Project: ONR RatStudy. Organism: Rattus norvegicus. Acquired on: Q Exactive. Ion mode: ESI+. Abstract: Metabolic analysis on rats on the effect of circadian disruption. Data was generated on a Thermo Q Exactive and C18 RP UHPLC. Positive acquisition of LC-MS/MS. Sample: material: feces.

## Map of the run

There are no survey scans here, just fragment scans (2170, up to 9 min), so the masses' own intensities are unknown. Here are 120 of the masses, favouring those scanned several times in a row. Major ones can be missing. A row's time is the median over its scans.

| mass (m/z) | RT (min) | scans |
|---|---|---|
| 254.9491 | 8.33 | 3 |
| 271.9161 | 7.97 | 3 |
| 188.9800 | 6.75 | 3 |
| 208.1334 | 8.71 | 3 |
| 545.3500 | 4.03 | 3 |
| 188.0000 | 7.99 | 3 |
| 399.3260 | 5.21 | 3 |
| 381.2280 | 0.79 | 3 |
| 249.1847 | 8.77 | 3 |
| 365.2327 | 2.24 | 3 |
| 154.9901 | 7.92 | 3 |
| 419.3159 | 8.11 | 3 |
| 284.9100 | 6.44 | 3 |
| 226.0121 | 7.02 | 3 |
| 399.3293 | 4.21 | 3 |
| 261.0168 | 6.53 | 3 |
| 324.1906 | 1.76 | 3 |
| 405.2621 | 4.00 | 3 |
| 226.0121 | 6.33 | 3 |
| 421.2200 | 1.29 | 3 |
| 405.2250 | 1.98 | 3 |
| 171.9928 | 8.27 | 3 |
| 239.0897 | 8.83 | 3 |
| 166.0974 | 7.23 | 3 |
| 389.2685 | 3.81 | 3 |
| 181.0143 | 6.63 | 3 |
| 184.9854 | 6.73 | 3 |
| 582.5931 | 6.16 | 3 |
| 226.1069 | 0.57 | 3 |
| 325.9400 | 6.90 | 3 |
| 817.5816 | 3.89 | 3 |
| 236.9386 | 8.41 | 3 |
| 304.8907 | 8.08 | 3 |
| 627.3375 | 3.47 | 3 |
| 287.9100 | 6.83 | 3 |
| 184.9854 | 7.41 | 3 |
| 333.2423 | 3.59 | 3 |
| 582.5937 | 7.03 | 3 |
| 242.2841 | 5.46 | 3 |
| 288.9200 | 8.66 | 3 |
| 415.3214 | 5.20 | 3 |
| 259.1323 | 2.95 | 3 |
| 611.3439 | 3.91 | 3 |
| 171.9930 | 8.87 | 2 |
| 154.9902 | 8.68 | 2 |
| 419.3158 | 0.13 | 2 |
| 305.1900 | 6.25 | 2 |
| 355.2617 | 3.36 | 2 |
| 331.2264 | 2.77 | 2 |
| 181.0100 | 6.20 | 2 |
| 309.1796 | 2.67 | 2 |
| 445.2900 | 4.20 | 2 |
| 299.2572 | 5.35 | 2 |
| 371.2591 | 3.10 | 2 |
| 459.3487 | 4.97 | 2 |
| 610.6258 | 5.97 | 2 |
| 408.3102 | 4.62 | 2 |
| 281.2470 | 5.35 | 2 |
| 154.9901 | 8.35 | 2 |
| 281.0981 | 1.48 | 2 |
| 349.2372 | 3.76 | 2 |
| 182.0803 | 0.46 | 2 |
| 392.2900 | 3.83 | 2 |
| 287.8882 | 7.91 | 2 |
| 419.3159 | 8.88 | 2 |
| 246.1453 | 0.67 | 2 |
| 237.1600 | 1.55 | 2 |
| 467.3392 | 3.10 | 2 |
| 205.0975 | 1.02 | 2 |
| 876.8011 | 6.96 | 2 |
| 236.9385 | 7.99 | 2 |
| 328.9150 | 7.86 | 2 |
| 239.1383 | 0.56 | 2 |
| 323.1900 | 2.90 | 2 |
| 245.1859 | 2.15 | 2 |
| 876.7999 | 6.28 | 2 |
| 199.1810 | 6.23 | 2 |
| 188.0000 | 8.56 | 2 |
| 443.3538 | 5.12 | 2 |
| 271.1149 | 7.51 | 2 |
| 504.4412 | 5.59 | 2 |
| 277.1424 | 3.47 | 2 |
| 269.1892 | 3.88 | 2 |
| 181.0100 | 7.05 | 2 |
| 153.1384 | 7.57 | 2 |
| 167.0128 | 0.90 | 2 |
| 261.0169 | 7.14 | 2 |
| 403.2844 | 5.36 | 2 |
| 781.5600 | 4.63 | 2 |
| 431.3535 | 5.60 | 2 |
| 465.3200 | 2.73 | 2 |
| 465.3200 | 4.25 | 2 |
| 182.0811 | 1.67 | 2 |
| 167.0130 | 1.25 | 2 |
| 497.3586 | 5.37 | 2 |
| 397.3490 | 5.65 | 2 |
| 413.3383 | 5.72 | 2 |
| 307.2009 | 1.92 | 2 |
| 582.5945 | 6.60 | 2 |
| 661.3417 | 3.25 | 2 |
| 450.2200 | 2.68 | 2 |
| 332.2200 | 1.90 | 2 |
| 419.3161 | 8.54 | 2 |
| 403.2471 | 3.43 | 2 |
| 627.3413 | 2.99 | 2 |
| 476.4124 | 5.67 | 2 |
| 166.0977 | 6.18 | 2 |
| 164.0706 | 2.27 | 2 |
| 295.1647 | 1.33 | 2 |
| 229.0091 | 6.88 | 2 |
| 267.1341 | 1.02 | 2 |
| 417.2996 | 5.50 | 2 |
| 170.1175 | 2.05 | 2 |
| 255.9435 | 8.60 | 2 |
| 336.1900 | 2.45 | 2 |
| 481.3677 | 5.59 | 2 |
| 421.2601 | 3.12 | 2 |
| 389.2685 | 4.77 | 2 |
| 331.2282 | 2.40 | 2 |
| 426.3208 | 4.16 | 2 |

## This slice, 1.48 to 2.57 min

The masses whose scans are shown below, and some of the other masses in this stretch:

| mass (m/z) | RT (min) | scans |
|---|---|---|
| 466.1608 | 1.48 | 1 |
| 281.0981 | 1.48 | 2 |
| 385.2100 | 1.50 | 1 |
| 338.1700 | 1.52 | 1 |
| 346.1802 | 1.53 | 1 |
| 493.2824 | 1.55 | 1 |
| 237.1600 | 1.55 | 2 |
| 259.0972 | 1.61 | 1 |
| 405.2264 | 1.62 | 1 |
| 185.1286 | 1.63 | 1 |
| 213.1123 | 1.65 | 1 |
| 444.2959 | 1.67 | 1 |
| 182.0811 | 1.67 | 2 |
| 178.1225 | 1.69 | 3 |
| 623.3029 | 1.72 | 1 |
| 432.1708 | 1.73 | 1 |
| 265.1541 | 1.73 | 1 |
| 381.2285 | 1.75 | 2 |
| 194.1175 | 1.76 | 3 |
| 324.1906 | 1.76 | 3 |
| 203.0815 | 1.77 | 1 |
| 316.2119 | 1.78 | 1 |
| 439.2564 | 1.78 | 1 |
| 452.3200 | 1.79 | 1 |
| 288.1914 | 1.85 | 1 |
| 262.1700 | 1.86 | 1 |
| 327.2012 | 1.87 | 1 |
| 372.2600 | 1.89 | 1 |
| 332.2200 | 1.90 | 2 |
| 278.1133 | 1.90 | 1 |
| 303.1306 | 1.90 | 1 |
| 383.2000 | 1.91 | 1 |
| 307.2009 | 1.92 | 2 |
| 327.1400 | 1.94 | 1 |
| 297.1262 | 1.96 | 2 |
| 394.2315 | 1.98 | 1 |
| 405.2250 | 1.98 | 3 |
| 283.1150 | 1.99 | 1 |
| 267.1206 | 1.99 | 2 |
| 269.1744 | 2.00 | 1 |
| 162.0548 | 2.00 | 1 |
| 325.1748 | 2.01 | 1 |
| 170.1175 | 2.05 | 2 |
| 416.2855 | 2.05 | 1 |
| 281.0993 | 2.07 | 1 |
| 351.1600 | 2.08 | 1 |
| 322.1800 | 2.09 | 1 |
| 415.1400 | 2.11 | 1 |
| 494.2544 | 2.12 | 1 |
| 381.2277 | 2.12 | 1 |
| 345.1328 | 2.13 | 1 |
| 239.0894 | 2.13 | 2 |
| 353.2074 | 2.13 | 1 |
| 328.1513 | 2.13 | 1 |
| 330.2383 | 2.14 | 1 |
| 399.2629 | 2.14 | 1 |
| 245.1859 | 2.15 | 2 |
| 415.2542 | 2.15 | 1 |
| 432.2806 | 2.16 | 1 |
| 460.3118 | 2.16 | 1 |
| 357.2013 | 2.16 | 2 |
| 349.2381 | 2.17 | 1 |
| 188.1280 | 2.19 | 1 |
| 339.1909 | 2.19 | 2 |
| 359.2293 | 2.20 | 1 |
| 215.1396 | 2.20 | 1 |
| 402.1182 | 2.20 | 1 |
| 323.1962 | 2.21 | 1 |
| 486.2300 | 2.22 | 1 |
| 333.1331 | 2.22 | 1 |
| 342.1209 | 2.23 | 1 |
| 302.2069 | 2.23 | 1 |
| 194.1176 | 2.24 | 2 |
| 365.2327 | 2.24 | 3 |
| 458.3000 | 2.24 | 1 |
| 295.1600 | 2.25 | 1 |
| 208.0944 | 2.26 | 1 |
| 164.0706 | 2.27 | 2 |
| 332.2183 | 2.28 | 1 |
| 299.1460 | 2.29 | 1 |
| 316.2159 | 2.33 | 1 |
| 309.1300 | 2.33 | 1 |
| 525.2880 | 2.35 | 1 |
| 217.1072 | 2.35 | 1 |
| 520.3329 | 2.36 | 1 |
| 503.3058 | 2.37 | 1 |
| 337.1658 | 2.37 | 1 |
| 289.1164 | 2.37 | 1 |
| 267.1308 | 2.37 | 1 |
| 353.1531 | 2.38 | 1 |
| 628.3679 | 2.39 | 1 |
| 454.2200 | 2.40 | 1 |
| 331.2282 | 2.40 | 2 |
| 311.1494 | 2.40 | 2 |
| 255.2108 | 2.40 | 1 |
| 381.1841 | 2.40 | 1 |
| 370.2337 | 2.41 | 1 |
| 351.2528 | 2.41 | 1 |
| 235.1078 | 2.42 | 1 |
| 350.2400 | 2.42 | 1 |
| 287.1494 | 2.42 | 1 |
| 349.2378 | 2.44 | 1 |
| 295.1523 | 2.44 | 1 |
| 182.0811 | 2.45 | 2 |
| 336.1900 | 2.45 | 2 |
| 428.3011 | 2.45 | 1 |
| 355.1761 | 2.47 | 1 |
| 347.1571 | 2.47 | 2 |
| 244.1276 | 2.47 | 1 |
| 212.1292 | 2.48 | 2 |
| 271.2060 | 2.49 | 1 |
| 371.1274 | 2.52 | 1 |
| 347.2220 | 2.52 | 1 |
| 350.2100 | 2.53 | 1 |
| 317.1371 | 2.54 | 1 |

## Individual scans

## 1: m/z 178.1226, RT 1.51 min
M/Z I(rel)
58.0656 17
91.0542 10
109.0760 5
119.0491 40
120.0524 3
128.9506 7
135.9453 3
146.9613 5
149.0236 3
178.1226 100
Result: Tentatively trimethyl(phenacyl)azanium, C[N+](C)(C)CC(=O)c1ccccc1 (C11H16NO, [M]+).
Peaks: 178.1226 precursor | 119.0491 C8H7O+ | 91.0542 C7H7+ | 58.0656 C3H8N+
Structure candidates for C11H16NO [M]+, most likely first: trimethyl(phenacyl)azanium, C[N+](C)(C)CC(=O)c1ccccc1: 61% | none of these: 39%

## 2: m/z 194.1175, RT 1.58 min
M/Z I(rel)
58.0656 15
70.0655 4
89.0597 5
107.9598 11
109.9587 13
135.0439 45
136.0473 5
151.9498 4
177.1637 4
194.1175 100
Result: Ion C11H16NO2+, likely [M+H]+ of C11H15NO2; structure open.
Peaks: 194.1175 precursor | 135.0439 C8H7O2+ | 70.0655 C4H8N+ | 58.0656 C3H8N+

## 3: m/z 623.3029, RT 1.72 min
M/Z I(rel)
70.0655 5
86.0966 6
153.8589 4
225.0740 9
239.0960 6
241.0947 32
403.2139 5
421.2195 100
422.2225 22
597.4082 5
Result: Small ions: 86.0966 C5H12N+, 70.0655 C4H8N+. No confident formula. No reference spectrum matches.

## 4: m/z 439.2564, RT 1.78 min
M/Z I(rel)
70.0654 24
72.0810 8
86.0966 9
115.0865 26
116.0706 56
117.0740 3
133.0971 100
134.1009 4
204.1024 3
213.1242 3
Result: Small ions: 116.0706 C5H10NO2+, 115.0865 C5H11N2O+, 86.0966 C5H12N+, 72.0810 C4H10N+, 70.0654 C4H8N+. No confident formula. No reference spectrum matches.

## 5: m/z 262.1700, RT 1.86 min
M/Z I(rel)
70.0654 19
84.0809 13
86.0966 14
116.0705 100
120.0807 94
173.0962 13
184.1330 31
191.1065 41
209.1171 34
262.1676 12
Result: Small ions: 86.0966 C5H12N+, 84.0809 C5H10N+, 70.0654 C4H8N+. No confident formula. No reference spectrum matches.

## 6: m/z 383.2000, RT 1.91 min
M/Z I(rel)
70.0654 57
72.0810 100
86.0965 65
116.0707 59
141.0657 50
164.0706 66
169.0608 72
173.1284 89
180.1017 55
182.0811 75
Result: Small ions: 116.0707 C5H10NO2+, 86.0965 C5H12N+, 72.0810 C4H10N+, 70.0654 C4H8N+. Formula candidates: C19H31N2O4S+, score 0.25. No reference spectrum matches.

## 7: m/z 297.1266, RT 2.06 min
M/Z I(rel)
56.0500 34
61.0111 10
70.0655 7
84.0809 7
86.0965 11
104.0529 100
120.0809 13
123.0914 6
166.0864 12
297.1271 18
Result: Tentative: H-Met-Phe-OH (C14H20N2O3S, [M+H]+), CSCCC(N)C(=O)NC(Cc1ccccc1)C(=O)O, or a close isomer. Compound class: Organic acids and derivatives / Carboxylic acids and derivatives.
Peaks: 297.1271 precursor | 166.0864 C9H12NO2+ | 120.0809 C8H10N+ | 104.0529 C4H10NS+ | 86.0965 C5H12N+ | 84.0809 C5H10N+ | 70.0655 C4H8N+ | 61.0111 C2H5S+ | 56.0500 C3H6N+

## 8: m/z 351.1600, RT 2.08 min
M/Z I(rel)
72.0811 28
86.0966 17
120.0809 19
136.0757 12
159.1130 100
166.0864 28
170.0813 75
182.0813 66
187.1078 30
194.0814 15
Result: Small ions: 120.0809 C8H10N+, 86.0966 C5H12N+, 72.0811 C4H10N+. No confident formula. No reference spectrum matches.

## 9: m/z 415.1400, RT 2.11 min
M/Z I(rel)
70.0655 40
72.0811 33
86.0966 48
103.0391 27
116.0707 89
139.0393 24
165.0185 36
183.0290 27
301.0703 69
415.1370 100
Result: Small ions: 116.0707 C5H10NO2+, 103.0391 C4H7O3+, 86.0966 C5H12N+, 72.0811 C4H10N+, 70.0655 C4H8N+. Formula candidates: C23H19N4O4+, score 0.12. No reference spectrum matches.

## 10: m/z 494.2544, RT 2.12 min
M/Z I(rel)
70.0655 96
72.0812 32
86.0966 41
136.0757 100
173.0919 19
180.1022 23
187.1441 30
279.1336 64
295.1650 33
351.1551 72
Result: Small ions: 86.0966 C5H12N+, 72.0812 C4H10N+, 70.0655 C4H8N+. No confident formula. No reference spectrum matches.

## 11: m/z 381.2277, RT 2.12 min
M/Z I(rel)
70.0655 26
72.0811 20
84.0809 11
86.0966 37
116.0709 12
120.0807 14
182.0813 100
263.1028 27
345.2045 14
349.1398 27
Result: Small ions: 120.0807 C8H10N+, 116.0709 C5H10NO2+, 86.0966 C5H12N+, 84.0809 C5H10N+, 72.0811 C4H10N+, 70.0655 C4H8N+. No confident formula. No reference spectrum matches.

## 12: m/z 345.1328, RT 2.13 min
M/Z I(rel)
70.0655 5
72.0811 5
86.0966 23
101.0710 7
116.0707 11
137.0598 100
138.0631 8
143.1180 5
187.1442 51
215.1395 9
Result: Small ions: 116.0707 C5H10NO2+, 101.0710 C4H9N2O+, 86.0966 C5H12N+, 72.0811 C4H10N+, 70.0655 C4H8N+. No confident formula. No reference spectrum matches.

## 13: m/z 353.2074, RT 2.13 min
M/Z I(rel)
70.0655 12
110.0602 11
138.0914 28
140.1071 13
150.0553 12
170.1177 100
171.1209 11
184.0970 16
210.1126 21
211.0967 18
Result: Tentative composition C18H29N2O5+.
Peaks: 211.0967 C11H15O4+ | 210.1126 C11H16NO3+ | 184.0970 C9H14NO3+ | 170.1177 C9H16NO2+ | 150.0553 C8H8NO2+ | 140.1071 C8H14NO+ | 138.0914 C8H12NO+ | 110.0602 C6H8NO+ | 70.0655 C4H8N+

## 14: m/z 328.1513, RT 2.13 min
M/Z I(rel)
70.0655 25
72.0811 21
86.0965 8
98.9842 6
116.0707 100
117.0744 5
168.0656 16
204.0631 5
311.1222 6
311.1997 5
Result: Small ions: 116.0707 C5H10NO2+, 86.0965 C5H12N+, 72.0811 C4H10N+, 70.0655 C4H8N+. Formula candidates: C14H22N3O6+, score 0.44. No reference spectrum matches.

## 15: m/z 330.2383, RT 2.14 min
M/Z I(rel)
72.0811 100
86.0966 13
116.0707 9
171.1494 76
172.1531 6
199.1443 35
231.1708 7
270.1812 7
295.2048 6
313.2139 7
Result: Ion C16H32N3O4+, likely [M+H]+ of C16H31N3O4; structure open.
Peaks: 313.2139 C16H29N2O4+ | 270.1812 C13H24N3O3+ | 231.1708 C11H23N2O3+ | 199.1443 C10H19N2O2+ | 171.1494 C9H19N2O+ | 116.0707 C5H10NO2+ | 86.0966 C5H12N+ | 72.0811 C4H10N+
Structure candidates for C16H31N3O4 [M+H]+, most likely first: Val-Val-Leu, CC(C)CC(NC(=O)C(NC(=O)C(N)C(C)C)C(C)C)C(=O)O: 29% | Val-Val-Ile, CCC(C)C(NC(=O)C(NC(=O)C(N)C(C)C)C(C)C)C(=O)O: 18% | none of these: 53%

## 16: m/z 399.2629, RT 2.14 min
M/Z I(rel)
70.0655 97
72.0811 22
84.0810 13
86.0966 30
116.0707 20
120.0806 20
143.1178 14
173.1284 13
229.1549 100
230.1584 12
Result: Tentatively CCC(C)C(NC(=O)C1CCCN1C(=O)C(NC(=O)C(C)N)C(C)C)C(=O)O or a related isomer (C19H34N4O5, [M+H]+).
Peaks: 229.1549 C11H21N2O3+ | 173.1284 C8H17N2O2+ | 143.1178 C7H15N2O+ | 120.0806 C8H10N+ | 116.0707 C5H10NO2+ | 86.0966 C5H12N+ | 84.0810 C5H10N+ | 72.0811 C4H10N+ | 70.0655 C4H8N+
Structure candidates for C19H34N4O5 [M+H]+, most likely first: CCC(C)C(NC(=O)C1CCCN1C(=O)C(NC(=O)C(C)N)C(C)C)C(=O)O: 12% | CCC(C)C(NC(=O)C1CCCN1C(=O)C(C)NC(=O)C(N)C(C)C)C(=O)O (in silico): 4% | none of these: 84%

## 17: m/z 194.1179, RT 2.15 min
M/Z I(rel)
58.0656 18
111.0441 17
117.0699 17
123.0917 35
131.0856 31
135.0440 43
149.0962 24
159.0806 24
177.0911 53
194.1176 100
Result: Ion formula C11H16NO2+; adduct and structure open.
Peaks: 194.1176 precursor | 177.0911 C11H13O2+ | 159.0806 C11H11O+ | 149.0962 C10H13O+ | 135.0440 C8H7O2+ | 131.0856 C10H11+ | 117.0699 C9H9+ | 111.0441 C6H7O2+ | 58.0656 C3H8N+

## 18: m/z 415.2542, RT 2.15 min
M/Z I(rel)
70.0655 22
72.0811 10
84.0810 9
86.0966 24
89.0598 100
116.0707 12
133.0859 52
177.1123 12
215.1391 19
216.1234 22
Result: Small ions: 116.0707 C5H10NO2+, 89.0598 C4H9O2+, 86.0966 C5H12N+, 84.0810 C5H10N+, 72.0811 C4H10N+, 70.0655 C4H8N+. Formula candidates: C19H35N4O6+, score 0.10. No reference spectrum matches.

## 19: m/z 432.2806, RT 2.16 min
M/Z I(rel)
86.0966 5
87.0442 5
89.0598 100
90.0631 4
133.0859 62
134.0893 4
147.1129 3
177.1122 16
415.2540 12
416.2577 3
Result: [M+NH4]+ of C18H38O10, probably Nonaethylene glycol, OCCOCCOCCOCCOCCOCCOCCOCCOCCO. Class: Organooxygen compounds.
Peaks: 415.2540 C18H39O10+ | 177.1122 C8H17O4+ from *CCOCCOCCOCCO | 89.0598 C4H9O2+ from *CCOCCO | 87.0442 C4H7O2+
Structure candidates for C18H38O10 [M+NH4]+, most likely first: Nonaethylene glycol, OCCOCCOCCOCCOCCOCCOCCOCCOCCO: 87% | none of these: 13%

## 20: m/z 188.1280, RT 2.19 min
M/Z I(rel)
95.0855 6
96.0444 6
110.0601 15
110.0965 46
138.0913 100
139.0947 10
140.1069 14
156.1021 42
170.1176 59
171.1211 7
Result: Ion C9H18NO3+, likely [M+H]+ of C9H17NO3; structure open.
Peaks: 170.1176 C9H16NO2+ | 156.1021 C8H14NO2+ | 140.1069 C8H14NO+ | 138.0913 C8H12NO+ | 110.0965 C7H12N+ | 110.0601 C6H8NO+ | 96.0444 C5H6NO+ | 95.0855 C7H11+

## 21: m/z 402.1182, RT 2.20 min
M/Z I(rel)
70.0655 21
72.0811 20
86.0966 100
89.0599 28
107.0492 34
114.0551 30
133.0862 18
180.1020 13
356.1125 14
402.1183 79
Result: Mass differences fit CH2O2 to 356.1125. Small ions: 114.0551 C5H8NO2+, 89.0599 C4H9O2+, 86.0966 C5H12N+, 72.0811 C4H10N+, 70.0655 C4H8N+. No confident formula. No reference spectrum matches.

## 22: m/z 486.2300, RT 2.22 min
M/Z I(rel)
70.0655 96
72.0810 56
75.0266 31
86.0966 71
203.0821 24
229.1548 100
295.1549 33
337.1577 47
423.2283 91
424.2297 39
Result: Small ions: 86.0966 C5H12N+, 72.0810 C4H10N+, 70.0655 C4H8N+. No confident formula. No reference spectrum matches.

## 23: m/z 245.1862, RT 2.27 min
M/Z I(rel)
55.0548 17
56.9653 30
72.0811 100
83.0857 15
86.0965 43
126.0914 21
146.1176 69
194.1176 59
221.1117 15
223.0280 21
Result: Ion C12H25N2O3+, likely [M+H]+ of C12H24N2O3; structure open. Class: Carboxylic acids and derivatives.
Peaks: 146.1176 C7H16NO2+ | 126.0914 C7H12NO+ | 86.0965 C5H12N+ | 83.0857 C6H11+ | 72.0811 C4H10N+ | 55.0548 C4H7+

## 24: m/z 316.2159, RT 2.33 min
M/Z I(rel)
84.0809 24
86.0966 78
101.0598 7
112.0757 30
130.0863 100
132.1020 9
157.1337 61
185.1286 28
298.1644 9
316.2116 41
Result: Small ions: 86.0966 C5H12N+, 84.0809 C5H10N+. No confident formula. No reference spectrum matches.

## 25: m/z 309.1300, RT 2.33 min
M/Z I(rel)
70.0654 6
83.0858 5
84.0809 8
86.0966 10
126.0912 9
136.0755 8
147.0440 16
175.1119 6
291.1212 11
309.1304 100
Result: Mass differences fit H2O to 291.1212. Small ions: 86.0966 C5H12N+, 84.0809 C5H10N+, 83.0858 C6H11+, 70.0654 C4H8N+. Formula candidates: C12H25N2O3S2+, score 0.10. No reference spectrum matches.

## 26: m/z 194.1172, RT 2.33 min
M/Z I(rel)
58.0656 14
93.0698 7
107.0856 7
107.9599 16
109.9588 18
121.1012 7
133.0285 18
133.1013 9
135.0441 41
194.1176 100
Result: Ion C11H16NO2+, likely [M+H]+ of C11H15NO2; structure open.
Peaks: 194.1176 precursor | 135.0441 C8H7O2+ | 107.0856 C8H11+ | 93.0698 C7H9+ | 58.0656 C3H8N+
Structure candidates for C11H15NO2 [M+H]+, most likely first: 2-oxa-4-azatetracyclo[6.3.1.16,10.01,5]tridecan-3-one, O=C1NC2C3CC4CC(C3)CC2(C4)O1: 9% | 1,3-Benzodioxolylbutanamine, CCC(N)Cc1ccc2c(c1)OCO2: 6% | 1-isocyanato-3-methyl-2-oxatricyclo[3.3.1.13,7]decane, CC12CC3CC(C1)CC(N=C=O)(C3)O2: 4% | none of these: 81%

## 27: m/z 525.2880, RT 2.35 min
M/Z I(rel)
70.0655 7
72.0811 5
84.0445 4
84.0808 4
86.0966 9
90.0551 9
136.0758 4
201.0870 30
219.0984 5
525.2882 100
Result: Small ions: 90.0551 C3H8NO2+, 86.0966 C5H12N+, 84.0808 C5H10N+, 84.0445 C4H6NO+, 72.0811 C4H10N+, 70.0655 C4H8N+. No confident formula. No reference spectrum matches.

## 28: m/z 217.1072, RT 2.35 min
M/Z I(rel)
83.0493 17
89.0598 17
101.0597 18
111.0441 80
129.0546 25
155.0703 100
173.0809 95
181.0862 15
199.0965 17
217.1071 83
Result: Tentatively Lactone G (AA-DEG), O=C1CCCCC(=O)OCCOCCO1 or a related isomer (C10H16O5, [M+H]+).
Peaks: 217.1071 precursor | 199.0965 C10H15O4+ | 181.0862 C10H13O3+ | 173.0809 C8H13O4+ | 155.0703 C8H11O3+ | 129.0546 C6H9O3+ | 111.0441 C6H7O2+ | 101.0597 C5H9O2+ | 89.0598 C4H9O2+ | 83.0493 C5H7O+
Structure candidates for C10H16O5 [M+H]+, most likely first: Lactone G (AA-DEG), O=C1CCCCC(=O)OCCOCCO1: 49% | none of these: 51%

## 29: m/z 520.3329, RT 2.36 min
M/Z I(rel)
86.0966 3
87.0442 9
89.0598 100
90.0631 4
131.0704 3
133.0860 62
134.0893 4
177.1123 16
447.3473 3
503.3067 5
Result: C22H46O12, seen as [M+NH4]+. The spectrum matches undecaethylene glycol, OCCOCCOCCOCCOCCOCCOCCOCCOCCOCCOCCO (MSI level 2). (Organic oxygen compounds / Organooxygen compounds).
Peaks: 503.3067 C22H47O12+ | 177.1123 C8H17O4+ from *CCOCCOCCOCCO | 131.0704 C6H11O3+ | 89.0598 C4H9O2+ from *CCOCCO | 87.0442 C4H7O2+

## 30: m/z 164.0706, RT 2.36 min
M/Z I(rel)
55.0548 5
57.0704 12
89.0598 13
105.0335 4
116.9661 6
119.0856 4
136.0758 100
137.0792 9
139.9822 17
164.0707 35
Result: Ion formula C9H10NO2+; adduct and structure open.
Peaks: 164.0707 precursor | 136.0758 C8H10NO+ | 105.0335 C7H5O+ | 55.0548 C4H7+
Structure candidates for C9H11NO3 [M+H-H2O]+, most likely first: Tyrosine, NC(Cc1ccc(O)cc1)C(=O)O: 15% | none of these: 85%

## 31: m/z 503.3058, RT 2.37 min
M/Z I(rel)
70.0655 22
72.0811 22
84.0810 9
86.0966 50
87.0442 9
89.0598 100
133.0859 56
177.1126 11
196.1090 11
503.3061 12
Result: Appears at about the same time as scan 29, and the two masses fit one molecule, C22H46O12, as [M+NH4]+ there and [M+H]+ here. Without that clue: Small ions: 89.0598 C4H9O2+, 87.0442 C4H7O2+, 86.0966 C5H12N+, 84.0810 C5H10N+, 72.0811 C4H10N+, 70.0655 C4H8N+. No confident formula. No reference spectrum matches.

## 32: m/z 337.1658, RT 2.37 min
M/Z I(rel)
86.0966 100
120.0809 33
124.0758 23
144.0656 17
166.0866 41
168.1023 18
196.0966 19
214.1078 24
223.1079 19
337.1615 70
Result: Small ions: 144.0656 C6H10NO3+, 120.0809 C8H10N+, 86.0966 C5H12N+. No confident formula. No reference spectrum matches.

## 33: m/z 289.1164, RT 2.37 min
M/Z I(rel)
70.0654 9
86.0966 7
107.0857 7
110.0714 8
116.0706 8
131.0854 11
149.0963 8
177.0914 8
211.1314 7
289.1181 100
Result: Ion C13H18N2NaO4+, likely [M+Na]+ of C13H18N2O4; structure open. Another ion of the same compound would help confirm this.
Peaks: 289.1181 precursor | 177.0914 C11H13O2+ | 149.0963 C10H13O+ | 131.0854 C10H11+ | 116.0706 C5H10NO2+ | 107.0857 C8H11+ | 86.0966 C5H12N+ | 70.0654 C4H8N+

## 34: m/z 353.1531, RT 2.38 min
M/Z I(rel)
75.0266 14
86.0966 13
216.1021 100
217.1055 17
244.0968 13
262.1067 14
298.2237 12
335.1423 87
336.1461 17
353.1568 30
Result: Mass differences fit H2O to 335.1423. Small ions: 86.0966 C5H12N+. Formula candidates: C17H25N2O4S+, score 0.46. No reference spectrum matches.

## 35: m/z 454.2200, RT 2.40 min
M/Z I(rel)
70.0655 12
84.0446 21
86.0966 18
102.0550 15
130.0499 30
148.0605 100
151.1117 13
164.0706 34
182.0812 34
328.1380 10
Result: Small ions: 130.0499 C5H8NO3+, 102.0550 C4H8NO2+, 86.0966 C5H12N+, 84.0446 C4H6NO+, 70.0655 C4H8N+. No confident formula. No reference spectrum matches.

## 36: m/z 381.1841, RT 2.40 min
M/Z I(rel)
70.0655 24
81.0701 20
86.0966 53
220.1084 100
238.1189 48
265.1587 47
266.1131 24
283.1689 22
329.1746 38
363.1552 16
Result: Small ions: 86.0966 C5H12N+, 81.0701 C6H9+, 70.0655 C4H8N+. Formula candidates: C19H29N2O4S+, score 0.13. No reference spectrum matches.

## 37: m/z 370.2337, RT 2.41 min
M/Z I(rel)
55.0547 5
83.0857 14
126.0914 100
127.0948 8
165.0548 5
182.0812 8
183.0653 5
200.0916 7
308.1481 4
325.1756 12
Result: Tentative composition C18H32N3O5+. Another ion of the same compound would help confirm this.
Peaks: 325.1756 C16H25N2O5+ | 200.0916 C9H14NO4+ | 183.0653 C9H11O4+ | 182.0812 C9H12NO3+ | 165.0548 C9H9O3+ | 126.0914 C7H12NO+ | 83.0857 C6H11+ | 55.0547 C4H7+

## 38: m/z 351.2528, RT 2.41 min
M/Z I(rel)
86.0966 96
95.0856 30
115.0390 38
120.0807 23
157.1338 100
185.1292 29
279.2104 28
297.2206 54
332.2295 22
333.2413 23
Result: Mass differences fit H2O to 333.2413, 3 H2O to 297.2206. Small ions: 120.0807 C8H10N+, 115.0390 C5H7O3+, 95.0856 C7H11+, 86.0966 C5H12N+. No confident formula. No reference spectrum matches.

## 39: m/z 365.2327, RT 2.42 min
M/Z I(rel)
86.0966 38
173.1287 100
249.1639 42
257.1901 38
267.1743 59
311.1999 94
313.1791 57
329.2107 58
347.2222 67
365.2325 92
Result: Mass differences fit H2O to 347.2222, 2 H2O to 329.2107, 3 H2O to 311.1999. Small ions: 86.0966 C5H12N+. No confident formula. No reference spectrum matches.

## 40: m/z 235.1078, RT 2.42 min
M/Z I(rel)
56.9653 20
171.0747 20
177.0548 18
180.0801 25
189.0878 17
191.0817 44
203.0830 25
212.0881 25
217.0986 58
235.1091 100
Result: Ion C12H15N2O3+, likely [M+H]+ of C12H14N2O3; structure open. This scan alone may not settle the call.
Peaks: 235.1091 precursor | 217.0986 C12H13N2O2+ | 203.0830 C11H11N2O2+ | 191.0817 C10H11N2O2+ | 177.0548 C10H9O3+

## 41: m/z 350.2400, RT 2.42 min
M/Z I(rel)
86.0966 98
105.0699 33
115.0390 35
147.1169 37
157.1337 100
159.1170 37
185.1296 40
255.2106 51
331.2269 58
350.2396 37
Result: Small ions: 147.1169 C11H15+, 115.0390 C5H7O3+, 105.0699 C8H9+, 86.0966 C5H12N+. No confident formula. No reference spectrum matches.

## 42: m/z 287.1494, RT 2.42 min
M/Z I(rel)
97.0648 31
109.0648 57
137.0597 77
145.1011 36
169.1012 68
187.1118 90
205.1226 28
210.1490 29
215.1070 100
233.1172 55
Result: Mass differences fit 3 H2O to 233.1172. Formula candidates: C15H19N4O2+, score 0.34. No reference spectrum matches.

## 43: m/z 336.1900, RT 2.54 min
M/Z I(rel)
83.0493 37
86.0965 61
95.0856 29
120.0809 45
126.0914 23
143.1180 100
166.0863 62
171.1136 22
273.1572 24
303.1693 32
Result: Ion C17H26N3O4+, likely [M+H]+ of C17H25N3O4; structure open. This scan alone may not settle the call.
Peaks: 171.1136 C8H15N2O2+ | 166.0863 C9H12NO2+ | 143.1180 C7H15N2O+ | 126.0914 C7H12NO+ | 120.0809 C8H10N+ | 95.0856 C7H11+ | 86.0965 C5H12N+ | 83.0493 C5H7O+
Structure candidates for C17H25N3O4 [M+H]+, most likely first: Gly-Leu-Phe, CC(C)CC(NC(=O)CN)C(=O)NC(Cc1ccccc1)C(=O)O: 21% | Gly-Phe-Leu, CC(C)CC(NC(=O)C(Cc1ccccc1)NC(=O)CN)C(=O)O: 4% | Gly-Phe-Ile, CCC(C)C(NC(=O)C(Cc1ccccc1)NC(=O)CN)C(=O)O: 3% | Gly-Ile-Phe, CCC(C)C(NC(=O)CN)C(=O)NC(Cc1ccccc1)C(=O)O: 3% | none of these: 69%

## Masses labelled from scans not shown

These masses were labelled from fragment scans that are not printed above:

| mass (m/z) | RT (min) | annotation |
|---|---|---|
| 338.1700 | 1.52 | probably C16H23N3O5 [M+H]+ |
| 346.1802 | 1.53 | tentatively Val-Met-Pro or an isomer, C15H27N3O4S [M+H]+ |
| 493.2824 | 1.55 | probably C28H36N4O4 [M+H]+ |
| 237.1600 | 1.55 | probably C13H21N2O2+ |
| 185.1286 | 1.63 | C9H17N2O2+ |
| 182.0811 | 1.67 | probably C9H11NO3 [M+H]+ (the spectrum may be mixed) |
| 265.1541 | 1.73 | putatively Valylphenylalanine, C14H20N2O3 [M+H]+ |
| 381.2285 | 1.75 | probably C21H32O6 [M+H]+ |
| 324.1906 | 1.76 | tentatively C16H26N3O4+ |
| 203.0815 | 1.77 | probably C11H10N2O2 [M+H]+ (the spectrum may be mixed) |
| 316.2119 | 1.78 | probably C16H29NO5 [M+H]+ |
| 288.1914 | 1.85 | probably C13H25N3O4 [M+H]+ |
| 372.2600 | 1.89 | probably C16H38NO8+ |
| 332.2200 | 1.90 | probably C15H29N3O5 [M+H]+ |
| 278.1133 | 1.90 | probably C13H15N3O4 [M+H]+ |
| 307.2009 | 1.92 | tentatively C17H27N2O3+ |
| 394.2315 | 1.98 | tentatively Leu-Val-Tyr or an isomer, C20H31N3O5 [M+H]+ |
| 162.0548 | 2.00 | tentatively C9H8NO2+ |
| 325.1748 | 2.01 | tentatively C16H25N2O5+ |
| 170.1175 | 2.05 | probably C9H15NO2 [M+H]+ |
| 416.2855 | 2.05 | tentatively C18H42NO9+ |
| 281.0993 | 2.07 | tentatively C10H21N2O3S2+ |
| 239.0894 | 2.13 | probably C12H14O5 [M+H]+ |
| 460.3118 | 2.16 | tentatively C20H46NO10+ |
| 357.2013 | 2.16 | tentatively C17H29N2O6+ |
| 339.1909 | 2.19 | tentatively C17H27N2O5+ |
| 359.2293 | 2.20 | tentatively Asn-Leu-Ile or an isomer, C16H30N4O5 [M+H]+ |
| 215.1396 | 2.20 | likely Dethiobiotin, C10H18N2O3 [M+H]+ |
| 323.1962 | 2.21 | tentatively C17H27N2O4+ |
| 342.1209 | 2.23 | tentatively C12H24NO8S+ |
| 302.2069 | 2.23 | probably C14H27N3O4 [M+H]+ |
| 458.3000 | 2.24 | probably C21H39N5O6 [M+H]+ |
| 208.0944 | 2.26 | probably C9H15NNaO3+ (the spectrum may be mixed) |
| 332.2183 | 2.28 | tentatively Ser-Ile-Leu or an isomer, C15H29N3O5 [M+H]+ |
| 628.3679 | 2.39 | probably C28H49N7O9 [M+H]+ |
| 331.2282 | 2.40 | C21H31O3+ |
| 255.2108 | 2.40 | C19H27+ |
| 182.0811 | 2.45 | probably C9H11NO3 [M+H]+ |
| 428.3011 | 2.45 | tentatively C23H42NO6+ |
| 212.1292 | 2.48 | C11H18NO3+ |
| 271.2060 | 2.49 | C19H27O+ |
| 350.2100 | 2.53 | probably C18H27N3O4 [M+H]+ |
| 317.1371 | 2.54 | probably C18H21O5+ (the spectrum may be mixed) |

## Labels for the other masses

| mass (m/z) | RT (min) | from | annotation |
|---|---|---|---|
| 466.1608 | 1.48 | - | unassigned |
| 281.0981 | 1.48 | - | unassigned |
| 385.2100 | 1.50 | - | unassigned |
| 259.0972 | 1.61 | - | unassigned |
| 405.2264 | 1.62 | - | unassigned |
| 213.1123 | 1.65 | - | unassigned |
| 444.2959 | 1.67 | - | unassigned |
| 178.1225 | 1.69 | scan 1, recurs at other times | tentatively trimethyl(phenacyl)azanium, C11H16NO [M]+ (perhaps background, or a peak's tail) |
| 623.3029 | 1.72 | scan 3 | unassigned |
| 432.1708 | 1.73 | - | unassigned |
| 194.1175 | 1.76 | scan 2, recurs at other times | probably C11H15NO2 [M+H]+ (perhaps background, or a peak's tail) |
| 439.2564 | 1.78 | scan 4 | unassigned |
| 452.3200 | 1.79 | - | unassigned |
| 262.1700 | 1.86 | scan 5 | unassigned |
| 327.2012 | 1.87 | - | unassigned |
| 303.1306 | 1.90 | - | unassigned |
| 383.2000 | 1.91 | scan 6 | unassigned |
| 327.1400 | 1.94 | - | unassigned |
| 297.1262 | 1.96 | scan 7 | tentatively H-Met-Phe-OH or an isomer, C14H20N2O3S [M+H]+ |
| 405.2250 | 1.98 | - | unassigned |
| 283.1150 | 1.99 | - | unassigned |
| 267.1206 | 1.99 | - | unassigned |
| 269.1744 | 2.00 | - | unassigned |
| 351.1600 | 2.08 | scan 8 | unassigned |
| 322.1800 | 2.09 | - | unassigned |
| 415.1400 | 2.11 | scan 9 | unassigned |
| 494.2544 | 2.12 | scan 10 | unassigned |
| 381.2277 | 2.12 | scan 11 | unassigned |
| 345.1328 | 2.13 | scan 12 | unassigned |
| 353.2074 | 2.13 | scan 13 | tentatively C18H29N2O5+ |
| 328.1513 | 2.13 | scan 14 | unassigned |
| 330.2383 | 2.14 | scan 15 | probably C16H31N3O4 [M+H]+ |
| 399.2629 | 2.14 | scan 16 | tentatively CCC(C)C(NC(=O)C1CCCN1C(=O)C(NC(=O)C(C)N)C(C)C)C(=O)O or an isomer, C19H34N4O5 [M+H]+ |
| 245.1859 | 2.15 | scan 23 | probably C12H24N2O3 [M+H]+ |
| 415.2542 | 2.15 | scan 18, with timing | probably [M+H]+ of the molecule that gives 432.2806 (likely Nonaethylene glycol), usually a lab contaminant |
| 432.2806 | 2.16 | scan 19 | likely Nonaethylene glycol, C18H38O10 [M+NH4]+, usually a lab contaminant |
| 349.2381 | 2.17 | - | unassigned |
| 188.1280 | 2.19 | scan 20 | probably C9H17NO3 [M+H]+ |
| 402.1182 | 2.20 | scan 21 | unassigned |
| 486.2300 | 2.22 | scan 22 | unassigned |
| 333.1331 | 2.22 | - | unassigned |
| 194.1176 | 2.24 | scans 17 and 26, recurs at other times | probably C11H15NO2 [M+H]+ (perhaps background, or a peak's tail) |
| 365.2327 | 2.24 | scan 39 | unassigned |
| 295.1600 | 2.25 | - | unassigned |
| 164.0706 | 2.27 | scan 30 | C9H10NO2+ |
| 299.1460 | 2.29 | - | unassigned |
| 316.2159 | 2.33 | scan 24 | unassigned |
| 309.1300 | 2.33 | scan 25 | unassigned |
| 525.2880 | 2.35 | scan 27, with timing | probably [M+Na]+ of the molecule that gives 520.3329 (putatively undecaethylene glycol), usually a lab contaminant |
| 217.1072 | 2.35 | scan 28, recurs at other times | tentatively Lactone G (AA-DEG) or an isomer, C10H16O5 [M+H]+, usually a lab contaminant (perhaps background, or a peak's tail) |
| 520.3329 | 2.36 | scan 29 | putatively undecaethylene glycol, C22H46O12 [M+NH4]+, usually a lab contaminant |
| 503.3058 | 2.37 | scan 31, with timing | probably [M+H]+ of the molecule that gives 520.3329 (putatively undecaethylene glycol), usually a lab contaminant |
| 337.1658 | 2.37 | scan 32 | unassigned |
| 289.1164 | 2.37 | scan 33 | probably C13H18N2O4 [M+Na]+ |
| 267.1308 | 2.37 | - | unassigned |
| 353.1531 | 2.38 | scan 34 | unassigned |
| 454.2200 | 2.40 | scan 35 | unassigned |
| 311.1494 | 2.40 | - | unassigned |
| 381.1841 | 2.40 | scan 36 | unassigned |
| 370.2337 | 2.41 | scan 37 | tentatively C18H32N3O5+ |
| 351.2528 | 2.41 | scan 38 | unassigned |
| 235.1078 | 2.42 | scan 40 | probably C12H14N2O3 [M+H]+ |
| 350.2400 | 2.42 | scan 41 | unassigned |
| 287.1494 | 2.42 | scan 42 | unassigned |
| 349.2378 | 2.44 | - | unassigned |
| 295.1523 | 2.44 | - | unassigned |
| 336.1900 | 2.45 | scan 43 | probably C17H25N3O4 [M+H]+ |
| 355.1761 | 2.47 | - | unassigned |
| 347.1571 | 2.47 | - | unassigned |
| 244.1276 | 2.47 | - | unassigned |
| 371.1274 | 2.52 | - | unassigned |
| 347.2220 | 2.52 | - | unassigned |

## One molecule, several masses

- At 2.16 min, 2 masses probably come from one molecule, likely Nonaethylene glycol (C18H38O10), usually a lab contaminant: 432.2806 [M+NH4]+ and 415.2542 [M+H]+.
- At 2.36 min, 3 masses probably come from one molecule, putatively undecaethylene glycol (C22H46O12), usually a lab contaminant: 520.3329 [M+NH4]+, 503.3058 [M+H]+ and 525.2880 [M+Na]+.